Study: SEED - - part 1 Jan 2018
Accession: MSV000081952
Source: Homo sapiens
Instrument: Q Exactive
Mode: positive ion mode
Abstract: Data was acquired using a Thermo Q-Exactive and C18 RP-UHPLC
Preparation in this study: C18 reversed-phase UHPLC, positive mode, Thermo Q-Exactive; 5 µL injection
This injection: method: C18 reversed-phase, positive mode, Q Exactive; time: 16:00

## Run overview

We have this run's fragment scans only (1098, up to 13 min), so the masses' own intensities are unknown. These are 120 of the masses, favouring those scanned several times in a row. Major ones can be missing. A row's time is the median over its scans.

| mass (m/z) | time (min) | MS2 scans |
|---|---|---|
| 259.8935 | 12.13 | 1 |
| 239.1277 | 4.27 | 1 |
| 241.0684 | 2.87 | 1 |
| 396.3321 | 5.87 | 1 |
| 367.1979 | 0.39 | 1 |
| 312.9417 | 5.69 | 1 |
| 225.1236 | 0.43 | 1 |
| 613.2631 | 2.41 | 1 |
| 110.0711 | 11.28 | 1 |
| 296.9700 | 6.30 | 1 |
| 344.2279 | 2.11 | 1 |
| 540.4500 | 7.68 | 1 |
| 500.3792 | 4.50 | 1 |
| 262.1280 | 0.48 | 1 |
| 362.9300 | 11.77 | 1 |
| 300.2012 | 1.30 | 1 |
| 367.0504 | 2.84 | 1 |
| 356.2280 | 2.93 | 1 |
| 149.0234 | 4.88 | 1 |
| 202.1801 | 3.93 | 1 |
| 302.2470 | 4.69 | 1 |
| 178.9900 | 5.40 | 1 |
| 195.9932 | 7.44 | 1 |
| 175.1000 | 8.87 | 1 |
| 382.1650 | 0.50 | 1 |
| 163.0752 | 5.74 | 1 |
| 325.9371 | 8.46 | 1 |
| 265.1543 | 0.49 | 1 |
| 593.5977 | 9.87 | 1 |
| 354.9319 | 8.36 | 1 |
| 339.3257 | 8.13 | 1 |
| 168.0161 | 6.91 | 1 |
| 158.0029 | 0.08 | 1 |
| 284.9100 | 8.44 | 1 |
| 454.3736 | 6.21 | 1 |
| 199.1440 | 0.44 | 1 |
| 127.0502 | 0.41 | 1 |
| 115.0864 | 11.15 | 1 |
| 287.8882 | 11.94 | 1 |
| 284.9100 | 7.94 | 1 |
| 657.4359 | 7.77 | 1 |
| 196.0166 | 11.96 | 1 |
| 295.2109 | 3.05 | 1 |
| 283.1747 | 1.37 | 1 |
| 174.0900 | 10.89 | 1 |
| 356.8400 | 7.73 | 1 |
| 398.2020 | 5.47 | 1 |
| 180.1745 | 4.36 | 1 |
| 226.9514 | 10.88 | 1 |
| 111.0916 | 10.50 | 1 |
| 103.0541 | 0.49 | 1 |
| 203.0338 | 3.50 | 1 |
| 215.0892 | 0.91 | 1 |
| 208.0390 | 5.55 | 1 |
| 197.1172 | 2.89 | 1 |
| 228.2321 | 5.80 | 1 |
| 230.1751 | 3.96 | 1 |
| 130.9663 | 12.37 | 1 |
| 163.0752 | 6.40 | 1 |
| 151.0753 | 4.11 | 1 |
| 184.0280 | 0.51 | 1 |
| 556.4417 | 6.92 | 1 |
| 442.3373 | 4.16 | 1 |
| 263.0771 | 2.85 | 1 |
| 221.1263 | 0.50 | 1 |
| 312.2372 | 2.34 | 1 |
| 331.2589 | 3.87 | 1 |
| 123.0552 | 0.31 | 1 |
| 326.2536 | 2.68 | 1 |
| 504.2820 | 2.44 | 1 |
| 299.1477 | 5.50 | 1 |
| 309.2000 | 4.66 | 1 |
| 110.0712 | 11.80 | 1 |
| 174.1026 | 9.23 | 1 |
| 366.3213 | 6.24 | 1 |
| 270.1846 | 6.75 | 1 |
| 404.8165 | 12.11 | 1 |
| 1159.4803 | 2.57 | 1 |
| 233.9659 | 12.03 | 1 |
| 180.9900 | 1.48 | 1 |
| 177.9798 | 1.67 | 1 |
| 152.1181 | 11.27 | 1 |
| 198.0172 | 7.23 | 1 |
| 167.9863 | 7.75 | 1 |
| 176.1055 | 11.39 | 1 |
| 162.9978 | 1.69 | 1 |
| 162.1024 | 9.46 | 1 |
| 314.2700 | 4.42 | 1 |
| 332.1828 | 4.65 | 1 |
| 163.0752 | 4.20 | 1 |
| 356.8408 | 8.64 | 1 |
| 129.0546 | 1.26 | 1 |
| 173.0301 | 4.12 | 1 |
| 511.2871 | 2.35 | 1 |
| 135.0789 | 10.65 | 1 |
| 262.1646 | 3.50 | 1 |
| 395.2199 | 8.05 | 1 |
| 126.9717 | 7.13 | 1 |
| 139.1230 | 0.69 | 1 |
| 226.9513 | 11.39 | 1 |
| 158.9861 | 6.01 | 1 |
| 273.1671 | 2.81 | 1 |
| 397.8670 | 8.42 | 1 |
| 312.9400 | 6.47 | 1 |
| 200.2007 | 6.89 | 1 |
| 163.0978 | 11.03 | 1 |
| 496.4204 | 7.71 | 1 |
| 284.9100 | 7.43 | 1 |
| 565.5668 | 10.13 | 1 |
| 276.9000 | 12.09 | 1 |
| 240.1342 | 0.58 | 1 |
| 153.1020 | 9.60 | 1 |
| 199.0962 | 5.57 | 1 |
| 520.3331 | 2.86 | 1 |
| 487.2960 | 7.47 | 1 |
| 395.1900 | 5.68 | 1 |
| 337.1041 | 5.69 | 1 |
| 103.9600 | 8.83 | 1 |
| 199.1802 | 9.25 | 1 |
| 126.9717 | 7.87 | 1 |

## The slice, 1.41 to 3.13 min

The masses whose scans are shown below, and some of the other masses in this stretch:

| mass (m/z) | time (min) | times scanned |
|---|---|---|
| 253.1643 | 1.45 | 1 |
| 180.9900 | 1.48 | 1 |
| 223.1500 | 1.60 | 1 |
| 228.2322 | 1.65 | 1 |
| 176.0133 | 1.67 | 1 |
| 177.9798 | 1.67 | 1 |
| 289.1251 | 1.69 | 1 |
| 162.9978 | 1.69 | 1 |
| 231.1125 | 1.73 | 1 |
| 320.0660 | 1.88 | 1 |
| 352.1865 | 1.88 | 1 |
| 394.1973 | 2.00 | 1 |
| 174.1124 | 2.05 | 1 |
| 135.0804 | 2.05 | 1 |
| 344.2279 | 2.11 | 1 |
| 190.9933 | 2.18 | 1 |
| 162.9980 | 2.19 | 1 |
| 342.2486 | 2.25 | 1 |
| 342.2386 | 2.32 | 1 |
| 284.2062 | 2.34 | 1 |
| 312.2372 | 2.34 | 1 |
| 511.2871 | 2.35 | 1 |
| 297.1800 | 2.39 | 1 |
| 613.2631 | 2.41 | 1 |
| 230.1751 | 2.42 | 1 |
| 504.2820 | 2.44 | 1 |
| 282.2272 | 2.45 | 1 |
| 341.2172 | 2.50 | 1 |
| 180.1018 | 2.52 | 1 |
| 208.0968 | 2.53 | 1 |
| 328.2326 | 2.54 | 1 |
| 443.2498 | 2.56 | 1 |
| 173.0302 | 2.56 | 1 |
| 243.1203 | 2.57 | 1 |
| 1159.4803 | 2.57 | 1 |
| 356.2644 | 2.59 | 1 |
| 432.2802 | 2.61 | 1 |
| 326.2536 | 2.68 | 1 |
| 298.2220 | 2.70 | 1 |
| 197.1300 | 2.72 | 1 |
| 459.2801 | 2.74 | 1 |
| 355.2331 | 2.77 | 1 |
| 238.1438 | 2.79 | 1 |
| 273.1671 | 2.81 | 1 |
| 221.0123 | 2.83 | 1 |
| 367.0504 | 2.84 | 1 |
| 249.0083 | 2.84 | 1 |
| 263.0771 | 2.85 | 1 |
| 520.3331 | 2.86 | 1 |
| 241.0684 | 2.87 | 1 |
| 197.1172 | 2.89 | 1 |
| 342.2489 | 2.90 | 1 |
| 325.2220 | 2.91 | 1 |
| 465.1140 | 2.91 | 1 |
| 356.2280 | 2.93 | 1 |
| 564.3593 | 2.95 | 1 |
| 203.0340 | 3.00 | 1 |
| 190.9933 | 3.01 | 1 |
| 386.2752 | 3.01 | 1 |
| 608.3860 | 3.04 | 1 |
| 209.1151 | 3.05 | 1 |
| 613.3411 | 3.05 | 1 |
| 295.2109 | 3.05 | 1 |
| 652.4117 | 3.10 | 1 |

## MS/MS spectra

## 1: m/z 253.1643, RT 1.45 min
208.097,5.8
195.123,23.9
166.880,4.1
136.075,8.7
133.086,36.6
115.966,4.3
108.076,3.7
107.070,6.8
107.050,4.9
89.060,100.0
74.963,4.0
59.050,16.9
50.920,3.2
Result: C11H25O6+; most likely C11H24O6 as [M+H]+. No structure assigned. Confidence 0.97. Likely class: Organooxygen compounds.
Fragment ions:
- 195.123: C8H19O5+ (loss of C3H6O)
- 133.086: C6H13O3+ (loss of C5H12O3)
- 107.070: C4H11O3+ (loss of C7H14O3)
- 107.050: C7H7O+
- 89.060: C4H9O2+ (loss of C7H16O4)
- 59.050: C3H7O+ (loss of C8H18O5)
Structure candidates for C11H24O6 [M+H]+, most likely first:
- CC(CO)OCCOCCOCCOCCO (in silico), p=11%
- other, p=89%

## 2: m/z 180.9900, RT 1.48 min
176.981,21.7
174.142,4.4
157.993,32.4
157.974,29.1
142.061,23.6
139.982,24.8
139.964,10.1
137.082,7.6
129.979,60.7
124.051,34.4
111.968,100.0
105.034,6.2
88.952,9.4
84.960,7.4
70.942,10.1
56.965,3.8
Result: Reads as inorganic or metal-containing ion. This scan alone may not settle the call. Confidence 0.77.

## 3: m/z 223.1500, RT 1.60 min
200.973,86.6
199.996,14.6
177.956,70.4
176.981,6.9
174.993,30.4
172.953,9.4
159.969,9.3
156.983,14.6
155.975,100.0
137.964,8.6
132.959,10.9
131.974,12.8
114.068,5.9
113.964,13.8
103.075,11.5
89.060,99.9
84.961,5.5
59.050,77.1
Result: Unassigned.

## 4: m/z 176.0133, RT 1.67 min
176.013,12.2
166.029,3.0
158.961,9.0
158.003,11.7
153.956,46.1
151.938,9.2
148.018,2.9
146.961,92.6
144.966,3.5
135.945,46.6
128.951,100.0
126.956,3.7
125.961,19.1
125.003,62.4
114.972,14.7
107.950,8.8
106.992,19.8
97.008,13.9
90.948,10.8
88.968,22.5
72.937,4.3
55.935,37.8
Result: Reads as inorganic or metal-containing ion. Confidence 0.80.

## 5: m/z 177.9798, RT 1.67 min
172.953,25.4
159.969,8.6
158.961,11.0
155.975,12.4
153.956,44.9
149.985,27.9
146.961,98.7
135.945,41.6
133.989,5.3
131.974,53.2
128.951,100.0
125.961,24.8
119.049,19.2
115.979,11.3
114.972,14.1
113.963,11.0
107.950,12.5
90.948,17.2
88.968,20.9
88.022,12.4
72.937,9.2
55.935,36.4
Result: Reads as inorganic or metal-containing ion. Confidence 0.80.

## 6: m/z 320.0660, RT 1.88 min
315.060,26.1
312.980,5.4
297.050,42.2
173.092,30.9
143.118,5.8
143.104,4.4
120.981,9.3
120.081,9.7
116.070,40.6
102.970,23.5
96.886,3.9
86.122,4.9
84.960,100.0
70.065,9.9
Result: Small ions: 173.092 C7H13N2O3+, 116.070 C5H10NO2+, 70.065 C4H8N+.

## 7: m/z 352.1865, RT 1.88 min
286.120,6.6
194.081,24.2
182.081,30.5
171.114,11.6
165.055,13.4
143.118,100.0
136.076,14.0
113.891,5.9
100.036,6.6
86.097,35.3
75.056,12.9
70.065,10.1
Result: C17H26N3O5+; most likely C17H25N3O5 as [M+H]+. No structure assigned. Confidence 0.98.
Fragment ions:
- 194.081: C10H12NO3+ (loss of C7H14N2O2)
- 182.081: C9H12NO3+ (loss of C8H14N2O2)
- 171.114: C8H15N2O2+ (loss of C9H11NO3)
- 165.055: C9H9O3+ (loss of C8H17N3O2)
- 143.118: C7H15N2O+
- 136.076: C8H10NO+
- 86.097: C5H12N+
- 75.056: C2H7N2O+
- 70.065: C4H8N+
Structure candidates for C17H25N3O5 [M+H]+, most likely first:
- Gly-Leu-Tyr, CC(C)CC(NC(=O)CN)C(=O)NC(Cc1ccc(O)cc1)C(=O)O, p=20%
- Gly-Ile-Tyr, CCC(C)C(NC(=O)CN)C(=O)NC(Cc1ccc(O)cc1)C(=O)O, p=12%
- other, p=68%

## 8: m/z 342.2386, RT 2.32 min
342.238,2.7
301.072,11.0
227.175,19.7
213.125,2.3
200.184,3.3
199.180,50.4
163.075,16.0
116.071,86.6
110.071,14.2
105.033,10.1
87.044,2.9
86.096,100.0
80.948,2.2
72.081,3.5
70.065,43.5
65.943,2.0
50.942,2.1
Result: Tentatively Ile-Ile-Pro, CCC(C)C(N)C(=O)NC(C(=O)N1CCCC1C(=O)O)C(C)CC or a related isomer (C17H31N3O4, [M+H]+). Confidence 0.52. Likely class: Carboxylic acids and derivatives.
Fragment ions:
- 342.238: C17H32N3O4+ (precursor)
- 227.175: C12H23N2O2+ (loss of C5H9NO2)
- 199.180: C11H23N2O+ (loss of C6H9NO3)
- 163.075: C10H11O2+
- 116.071: C5H10NO2+
- 110.071: C5H8N3+
- 105.033: C7H5O+
- 86.096: C5H12N+
- 70.065: C4H8N+
Structure candidates for C17H31N3O4 [M+H]+, most likely first:
- Ile-Ile-Pro, CCC(C)C(N)C(=O)NC(C(=O)N1CCCC1C(=O)O)C(C)CC, p=25%
- Ile-Leu-Pro, CCC(C)C(N)C(=O)NC(CC(C)C)C(=O)N1CCCC1C(=O)O, p=8%
- Leu-Ile-Pro, CCC(C)C(NC(=O)C(N)CC(C)C)C(=O)N1CCCC1C(=O)O, p=5%
- Leu-Leu-Pro, CC(C)CC(N)C(=O)NC(CC(C)C)C(=O)N1CCCC1C(=O)O, p=5%
- other, p=57%

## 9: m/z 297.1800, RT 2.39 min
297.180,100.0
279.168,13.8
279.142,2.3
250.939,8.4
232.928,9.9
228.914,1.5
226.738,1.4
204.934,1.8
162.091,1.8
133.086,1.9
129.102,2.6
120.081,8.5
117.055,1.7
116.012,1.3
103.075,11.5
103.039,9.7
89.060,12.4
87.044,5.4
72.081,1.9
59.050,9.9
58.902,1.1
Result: Ion formula probably C15H25N2O4+. The call may need more than this one scan. Confidence 0.56.
Fragment ions:
- 297.180: C15H25N2O4+ (precursor)
- 162.091: C10H12NO+ (loss of C5H13NO3)
- 129.102: C6H13N2O+ (loss of C9H12O3)
- 120.081: C8H10N+ (loss of C7H15NO4)
- 117.055: C5H9O3+ (loss of C10H16N2O)
- 103.075: C5H11O2+ (loss of C10H14N2O2)
- 103.039: C4H7O3+ (loss of C11H18N2O)
- 87.044: C4H7O2+
- 72.081: C4H10N+
- 59.050: C3H7O+

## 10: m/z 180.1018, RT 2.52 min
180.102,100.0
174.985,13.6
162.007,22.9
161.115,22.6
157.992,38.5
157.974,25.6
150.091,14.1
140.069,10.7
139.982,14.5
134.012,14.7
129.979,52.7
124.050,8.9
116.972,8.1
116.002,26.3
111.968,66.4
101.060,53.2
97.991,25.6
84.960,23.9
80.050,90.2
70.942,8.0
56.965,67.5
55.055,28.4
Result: Ion formula probably C10H14NO2+. Some main peaks are unassigned, so the spectrum may be mixed.

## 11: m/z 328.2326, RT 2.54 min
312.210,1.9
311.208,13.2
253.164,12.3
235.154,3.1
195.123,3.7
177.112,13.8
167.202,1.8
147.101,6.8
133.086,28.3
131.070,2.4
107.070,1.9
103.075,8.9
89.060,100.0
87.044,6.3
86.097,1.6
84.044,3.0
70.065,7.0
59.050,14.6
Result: [M+NH4]+ of C14H30O7; best candidate, uncertain: COCCOCCOCCOCCOCCOCCOC. Confidence 0.59. Likely class: Organooxygen compounds.
Fragment ions:
- 311.208: C14H31O7+ (loss of NH3)
- 253.164: C11H25O6+ (loss of C3H9NO)
- 177.112: C8H17O4+
- 147.101: C7H15O3+
- 133.086: C6H13O3+
- 103.075: C5H11O2+
- 89.060: C4H9O2+
- 87.044: C4H7O2+
- 59.050: C3H7O+
Structure candidates for C14H30O7 [M+NH4]+, most likely first:
- COCCOCCOCCOCCOCCOCCOC, p=59%
- other, p=41%

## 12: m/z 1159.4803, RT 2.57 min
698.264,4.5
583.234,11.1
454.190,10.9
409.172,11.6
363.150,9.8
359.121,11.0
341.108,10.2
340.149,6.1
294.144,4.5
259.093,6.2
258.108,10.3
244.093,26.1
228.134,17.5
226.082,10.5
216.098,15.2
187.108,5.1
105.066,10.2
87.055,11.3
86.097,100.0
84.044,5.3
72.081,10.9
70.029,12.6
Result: Small ions: 105.066 C3H9N2O2+, 87.055 C3H7N2O+, 86.097 C5H12N+, 84.044 C4H6NO+, 72.081 C4H10N+, 70.029 C3H4NO+. Often a marker: 86.097 (leucine or isoleucine immonium); isomers are possible.

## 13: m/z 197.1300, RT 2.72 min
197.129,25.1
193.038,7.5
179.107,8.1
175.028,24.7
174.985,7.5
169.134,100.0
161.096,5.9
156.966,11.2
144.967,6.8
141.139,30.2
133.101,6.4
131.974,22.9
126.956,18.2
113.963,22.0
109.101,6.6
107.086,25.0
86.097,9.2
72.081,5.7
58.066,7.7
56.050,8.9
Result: Small ions: 169.134 C9H17N2O+, 141.139 C8H17N2+, 133.101 C10H13+, 109.101 C8H13+, 107.086 C8H11+, 86.097 C5H12N+, 72.081 C4H10N+, 58.066 C3H8N+, 56.050 C3H6N+.

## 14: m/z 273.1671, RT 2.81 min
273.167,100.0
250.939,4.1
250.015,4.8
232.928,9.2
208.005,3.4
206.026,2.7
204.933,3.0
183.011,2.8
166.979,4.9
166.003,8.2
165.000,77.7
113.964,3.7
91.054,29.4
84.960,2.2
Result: Composition C12H26NaO5+; not identified further. This ion alone may not settle the call.

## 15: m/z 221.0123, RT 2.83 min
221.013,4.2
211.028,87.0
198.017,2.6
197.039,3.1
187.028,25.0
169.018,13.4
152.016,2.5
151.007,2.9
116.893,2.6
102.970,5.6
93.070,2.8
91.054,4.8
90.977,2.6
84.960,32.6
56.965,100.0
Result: Reads as calcium adduct ion (CaC9H9O4+). Confidence 0.55.

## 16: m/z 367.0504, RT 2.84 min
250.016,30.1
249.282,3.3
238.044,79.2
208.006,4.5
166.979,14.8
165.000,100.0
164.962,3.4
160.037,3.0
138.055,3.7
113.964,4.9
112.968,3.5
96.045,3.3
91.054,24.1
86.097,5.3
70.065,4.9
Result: Small ions: 91.054 C7H7+, 86.097 C5H12N+. Often a marker: 91.054 (benzyl or tropylium); isomers are possible.

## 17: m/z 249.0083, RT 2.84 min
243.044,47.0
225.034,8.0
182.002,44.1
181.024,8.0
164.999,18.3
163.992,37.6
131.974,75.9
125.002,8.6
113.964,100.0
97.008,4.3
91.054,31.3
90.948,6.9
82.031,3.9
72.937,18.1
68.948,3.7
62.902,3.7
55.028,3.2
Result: Reads as iron adduct ion (FeC10H11NO3+). Confidence 0.50.

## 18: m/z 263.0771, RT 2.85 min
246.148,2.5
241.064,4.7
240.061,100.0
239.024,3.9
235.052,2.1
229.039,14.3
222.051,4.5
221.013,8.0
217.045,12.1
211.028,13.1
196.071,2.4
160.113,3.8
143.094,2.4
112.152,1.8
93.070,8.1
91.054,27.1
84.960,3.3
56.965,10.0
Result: Unknown.

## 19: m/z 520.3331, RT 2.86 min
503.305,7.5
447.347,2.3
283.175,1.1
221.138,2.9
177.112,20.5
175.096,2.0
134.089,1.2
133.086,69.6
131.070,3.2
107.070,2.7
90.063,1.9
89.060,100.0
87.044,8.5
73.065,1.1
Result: Neutral formula C22H46O12 ([M+NH4]+); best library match undecaethylene glycol, SMILES OCCOCCOCCOCCOCCOCCOCCOCCOCCOCCOCCO. (Organic oxygen compounds / Organooxygen compounds).
Fragment ions:
- 503.305: C22H47O12+ (loss of NH3)
- 221.138: C10H21O5+
- 177.112: C8H17O4+
- 175.096: C8H15O4+
- 133.086: C6H13O3+
- 131.070: C6H11O3+
- 89.060: C4H9O2+
- 87.044: C4H7O2+
- 73.065: C4H9O+

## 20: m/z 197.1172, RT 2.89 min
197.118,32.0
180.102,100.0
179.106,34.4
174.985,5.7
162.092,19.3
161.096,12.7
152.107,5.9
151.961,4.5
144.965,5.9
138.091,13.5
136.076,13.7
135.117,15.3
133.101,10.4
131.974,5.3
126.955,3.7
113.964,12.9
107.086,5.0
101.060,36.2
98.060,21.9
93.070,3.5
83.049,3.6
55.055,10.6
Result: Composition C11H17O3+; not identified further. Some main peaks are unassigned, so the spectrum may be mixed.

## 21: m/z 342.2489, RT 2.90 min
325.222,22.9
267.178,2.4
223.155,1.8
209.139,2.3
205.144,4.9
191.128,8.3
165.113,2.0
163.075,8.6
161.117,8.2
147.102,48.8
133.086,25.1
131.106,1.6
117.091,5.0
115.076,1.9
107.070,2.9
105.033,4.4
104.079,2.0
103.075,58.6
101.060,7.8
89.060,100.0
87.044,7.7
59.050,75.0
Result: C15H36NO7+; most likely C15H32O7 as [M+NH4]+. No structure assigned. Confidence 0.99. Likely class: Organooxygen compounds.
Fragment ions:
- 325.222: C15H33O7+ (loss of NH3)
- 163.075: C10H11O2+
- 161.117: C8H17O3+
- 147.102: C7H15O3+
- 133.086: C6H13O3+
- 117.091: C6H13O2+
- 105.033: C7H5O+
- 103.075: C5H11O2+
- 101.060: C5H9O2+
- 89.060: C4H9O2+
- 87.044: C4H7O2+
- 59.050: C3H7O+
Structure candidates for C15H32O7 [M+NH4]+, most likely first:
- CCOCCOCCOCCOCCOCCOCCOC, p=11%
- COCCOCCCOCCOCCOCCOCCOC (in silico), p=8%
- OCCCOCCCOCCCOCCOCCOCCO (in silico), p=3%
- other, p=78%

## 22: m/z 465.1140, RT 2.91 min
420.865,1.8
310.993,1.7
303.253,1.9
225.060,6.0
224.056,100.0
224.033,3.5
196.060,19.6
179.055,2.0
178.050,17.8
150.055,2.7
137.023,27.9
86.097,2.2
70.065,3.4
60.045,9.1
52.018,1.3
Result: [M+H]+ of C20H20N2O11; best candidate, uncertain: 2,3-dihydroxy-N-benzoylserine dimer, O=C(NC(COC(=O)C(CO)NC(=O)c1cccc(O)c1O)C(=O)O)c1cccc(O)c1O. Confidence 0.57.
Fragment ions:
- 224.056: C10H10NO5+
- 196.060: C9H10NO4+
- 178.050: C9H8NO3+
- 137.023: C7H5O3+
- 60.045: C2H6NO+
Structure candidates for C20H20N2O11 [M+H]+, most likely first:
- 2,3-dihydroxy-N-benzoylserine dimer, O=C(NC(COC(=O)C(CO)NC(=O)c1cccc(O)c1O)C(=O)O)c1cccc(O)c1O, p=57%
- other, p=43%

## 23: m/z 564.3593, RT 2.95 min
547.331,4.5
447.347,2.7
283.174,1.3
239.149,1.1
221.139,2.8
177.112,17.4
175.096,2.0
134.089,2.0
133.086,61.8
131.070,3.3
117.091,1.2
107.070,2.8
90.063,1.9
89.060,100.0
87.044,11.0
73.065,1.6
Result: C24H50O13, seen as [M+NH4]+. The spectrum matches dodecaethylene glycol, C(CO)OCCOCCOCCOCCOCCOCCOCCOCCOCCOCCOCCO (MSI level 2). Compound class: Organooxygen compounds.
Fragment ions:
- 547.331: C24H51O13+ (loss of NH3)
- 221.139: C10H21O5+
- 177.112: C8H17O4+
- 175.096: C8H15O4+
- 133.086: C6H13O3+
- 131.070: C6H11O3+
- 117.091: C6H13O2+
- 89.060: C4H9O2+
- 87.044: C4H7O2+
- 73.065: C4H9O+

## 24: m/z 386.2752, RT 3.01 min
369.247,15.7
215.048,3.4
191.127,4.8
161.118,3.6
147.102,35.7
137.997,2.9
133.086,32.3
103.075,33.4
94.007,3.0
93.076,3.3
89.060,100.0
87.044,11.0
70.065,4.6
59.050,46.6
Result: C17H40NO8+; most likely C17H36O8 as [M+NH4]+. No structure assigned. Confidence 0.99. Likely class: Organooxygen compounds.
Fragment ions:
- 369.247: C17H37O8+ (loss of NH3)
- 191.127: C9H19O4+
- 147.102: C7H15O3+
- 133.086: C6H13O3+
- 103.075: C5H11O2+
- 89.060: C4H9O2+
- 87.044: C4H7O2+
- 59.050: C3H7O+

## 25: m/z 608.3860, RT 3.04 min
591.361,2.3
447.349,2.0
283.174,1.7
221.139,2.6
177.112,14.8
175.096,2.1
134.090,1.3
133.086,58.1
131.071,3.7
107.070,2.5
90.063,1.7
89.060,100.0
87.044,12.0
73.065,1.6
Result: C26H54O14, [M+NH4]+: HO-PEG13-OH or an isomer (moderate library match). OCCOCCOCCOCCOCCOCCOCCOCCOCCOCCOCCOCCOCCO.
Fragment ions:
- 221.139: C10H21O5+
- 177.112: C8H17O4+
- 133.086: C6H13O3+
- 89.060: C4H9O2+
- 87.044: C4H7O2+
- 73.065: C4H9O+

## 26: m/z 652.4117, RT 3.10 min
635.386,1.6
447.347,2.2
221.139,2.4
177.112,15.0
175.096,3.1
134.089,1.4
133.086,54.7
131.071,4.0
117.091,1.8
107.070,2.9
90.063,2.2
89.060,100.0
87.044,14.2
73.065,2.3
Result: C28H58O15, [M+NH4]+: HO-PEG14-OH or an isomer (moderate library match). C(COCCOCCOCCOCCOCCOCCOCCOCCOCCOCCOCCOCCO)OCCO.
Fragment ions:
- 635.386: C28H59O15+ (loss of NH3)
- 221.139: C10H21O5+
- 177.112: C8H17O4+
- 175.096: C8H15O4+
- 133.086: C6H13O3+
- 131.071: C6H11O3+
- 117.091: C6H13O2+
- 89.060: C4H9O2+
- 87.044: C4H7O2+
- 73.065: C4H9O+

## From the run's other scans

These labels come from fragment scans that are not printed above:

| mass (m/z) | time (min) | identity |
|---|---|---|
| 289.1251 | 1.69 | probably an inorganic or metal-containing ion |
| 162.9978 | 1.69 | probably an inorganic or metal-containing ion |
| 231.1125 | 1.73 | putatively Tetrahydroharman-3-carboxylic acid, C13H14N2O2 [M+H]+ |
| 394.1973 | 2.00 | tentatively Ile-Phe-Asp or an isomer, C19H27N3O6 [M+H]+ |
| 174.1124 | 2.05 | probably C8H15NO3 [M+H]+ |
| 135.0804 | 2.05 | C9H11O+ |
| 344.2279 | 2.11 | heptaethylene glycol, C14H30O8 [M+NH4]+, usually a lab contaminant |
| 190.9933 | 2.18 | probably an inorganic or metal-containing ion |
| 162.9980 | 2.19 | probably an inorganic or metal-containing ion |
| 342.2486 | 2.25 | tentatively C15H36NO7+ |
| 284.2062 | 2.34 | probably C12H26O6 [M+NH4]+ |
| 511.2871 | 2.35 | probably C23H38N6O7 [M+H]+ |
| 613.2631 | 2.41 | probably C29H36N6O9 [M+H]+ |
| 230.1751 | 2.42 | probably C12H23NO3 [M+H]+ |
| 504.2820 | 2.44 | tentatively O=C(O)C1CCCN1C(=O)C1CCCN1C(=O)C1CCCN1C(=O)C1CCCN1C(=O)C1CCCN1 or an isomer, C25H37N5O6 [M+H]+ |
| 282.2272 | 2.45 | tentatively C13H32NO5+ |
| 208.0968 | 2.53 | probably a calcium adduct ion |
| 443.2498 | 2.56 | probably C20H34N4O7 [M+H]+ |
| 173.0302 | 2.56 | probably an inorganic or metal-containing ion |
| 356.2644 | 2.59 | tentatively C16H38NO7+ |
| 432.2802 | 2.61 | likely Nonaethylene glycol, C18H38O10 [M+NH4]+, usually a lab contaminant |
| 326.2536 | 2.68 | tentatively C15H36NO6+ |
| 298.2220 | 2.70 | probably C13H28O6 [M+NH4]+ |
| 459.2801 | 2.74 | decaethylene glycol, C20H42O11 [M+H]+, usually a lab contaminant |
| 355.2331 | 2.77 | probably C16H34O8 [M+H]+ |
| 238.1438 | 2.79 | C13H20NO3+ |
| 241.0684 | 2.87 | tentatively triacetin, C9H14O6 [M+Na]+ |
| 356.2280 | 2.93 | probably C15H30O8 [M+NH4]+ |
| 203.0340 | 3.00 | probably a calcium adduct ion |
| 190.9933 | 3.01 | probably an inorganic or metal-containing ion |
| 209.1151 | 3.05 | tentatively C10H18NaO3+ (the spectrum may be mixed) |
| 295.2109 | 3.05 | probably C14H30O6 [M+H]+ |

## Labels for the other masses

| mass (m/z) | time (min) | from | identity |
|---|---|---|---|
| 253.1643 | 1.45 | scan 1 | probably C11H24O6 [M+H]+ |
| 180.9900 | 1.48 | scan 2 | probably an inorganic or metal-containing ion |
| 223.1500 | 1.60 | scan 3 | unknown |
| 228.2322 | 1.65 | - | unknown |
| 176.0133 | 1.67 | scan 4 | probably an inorganic or metal-containing ion |
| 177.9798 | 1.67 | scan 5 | probably an inorganic or metal-containing ion |
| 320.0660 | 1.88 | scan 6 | unknown |
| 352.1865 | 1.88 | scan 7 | probably C17H25N3O5 [M+H]+ |
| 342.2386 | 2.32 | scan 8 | tentatively Ile-Ile-Pro or an isomer, C17H31N3O4 [M+H]+ |
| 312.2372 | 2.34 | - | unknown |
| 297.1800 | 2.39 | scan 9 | tentatively C15H25N2O4+ |
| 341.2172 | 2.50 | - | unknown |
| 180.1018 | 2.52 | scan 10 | tentatively C10H14NO2+ (the spectrum may be mixed) |
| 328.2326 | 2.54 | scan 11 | tentatively COCCOCCOCCOCCOCCOCCOC, C14H30O7 [M+NH4]+, usually a lab contaminant |
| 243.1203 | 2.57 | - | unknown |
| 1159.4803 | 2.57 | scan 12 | unknown |
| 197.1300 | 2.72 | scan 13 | unknown |
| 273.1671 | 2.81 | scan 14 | probably C12H26NaO5+ |
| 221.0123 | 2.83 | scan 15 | probably a calcium adduct ion |
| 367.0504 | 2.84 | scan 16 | unknown |
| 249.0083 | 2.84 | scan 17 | probably an iron adduct ion |
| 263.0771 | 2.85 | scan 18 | unknown |
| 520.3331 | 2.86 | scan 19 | putatively undecaethylene glycol, C22H46O12 [M+NH4]+, usually a lab contaminant |
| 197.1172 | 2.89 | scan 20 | probably C11H17O3+ (the spectrum may be mixed) |
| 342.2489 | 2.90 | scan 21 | probably C15H32O7 [M+NH4]+ |
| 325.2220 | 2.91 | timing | probably [M+H]+ of the molecule that gives 342.2489 (C15H32O7) |
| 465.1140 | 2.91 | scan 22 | tentatively 2,3-dihydroxy-N-benzoylserine dimer, C20H20N2O11 [M+H]+ |
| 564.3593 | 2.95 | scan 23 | putatively dodecaethylene glycol, C24H50O13 [M+NH4]+, usually a lab contaminant |
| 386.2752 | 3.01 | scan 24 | probably C17H36O8 [M+NH4]+ |
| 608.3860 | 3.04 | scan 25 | tentatively HO-PEG13-OH or an isomer, C26H54O14 [M+NH4]+, usually a lab contaminant |
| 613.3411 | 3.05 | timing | probably [M+Na]+ of the molecule that gives 608.3860 (tentatively HO-PEG13-OH or an isomer), usually a lab contaminant |
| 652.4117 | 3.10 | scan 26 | tentatively HO-PEG14-OH or an isomer, C28H58O15 [M+NH4]+, usually a lab contaminant |

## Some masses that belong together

- At 2.90 min, 2 masses probably come from one molecule, C15H32O7: 342.2489 [M+NH4]+ and 325.2220 [M+H]+.
- At 3.04 min, 2 masses probably come from one molecule, tentatively HO-PEG13-OH or an isomer (C26H54O14), usually a lab contaminant: 608.3860 [M+NH4]+ and 613.3411 [M+Na]+.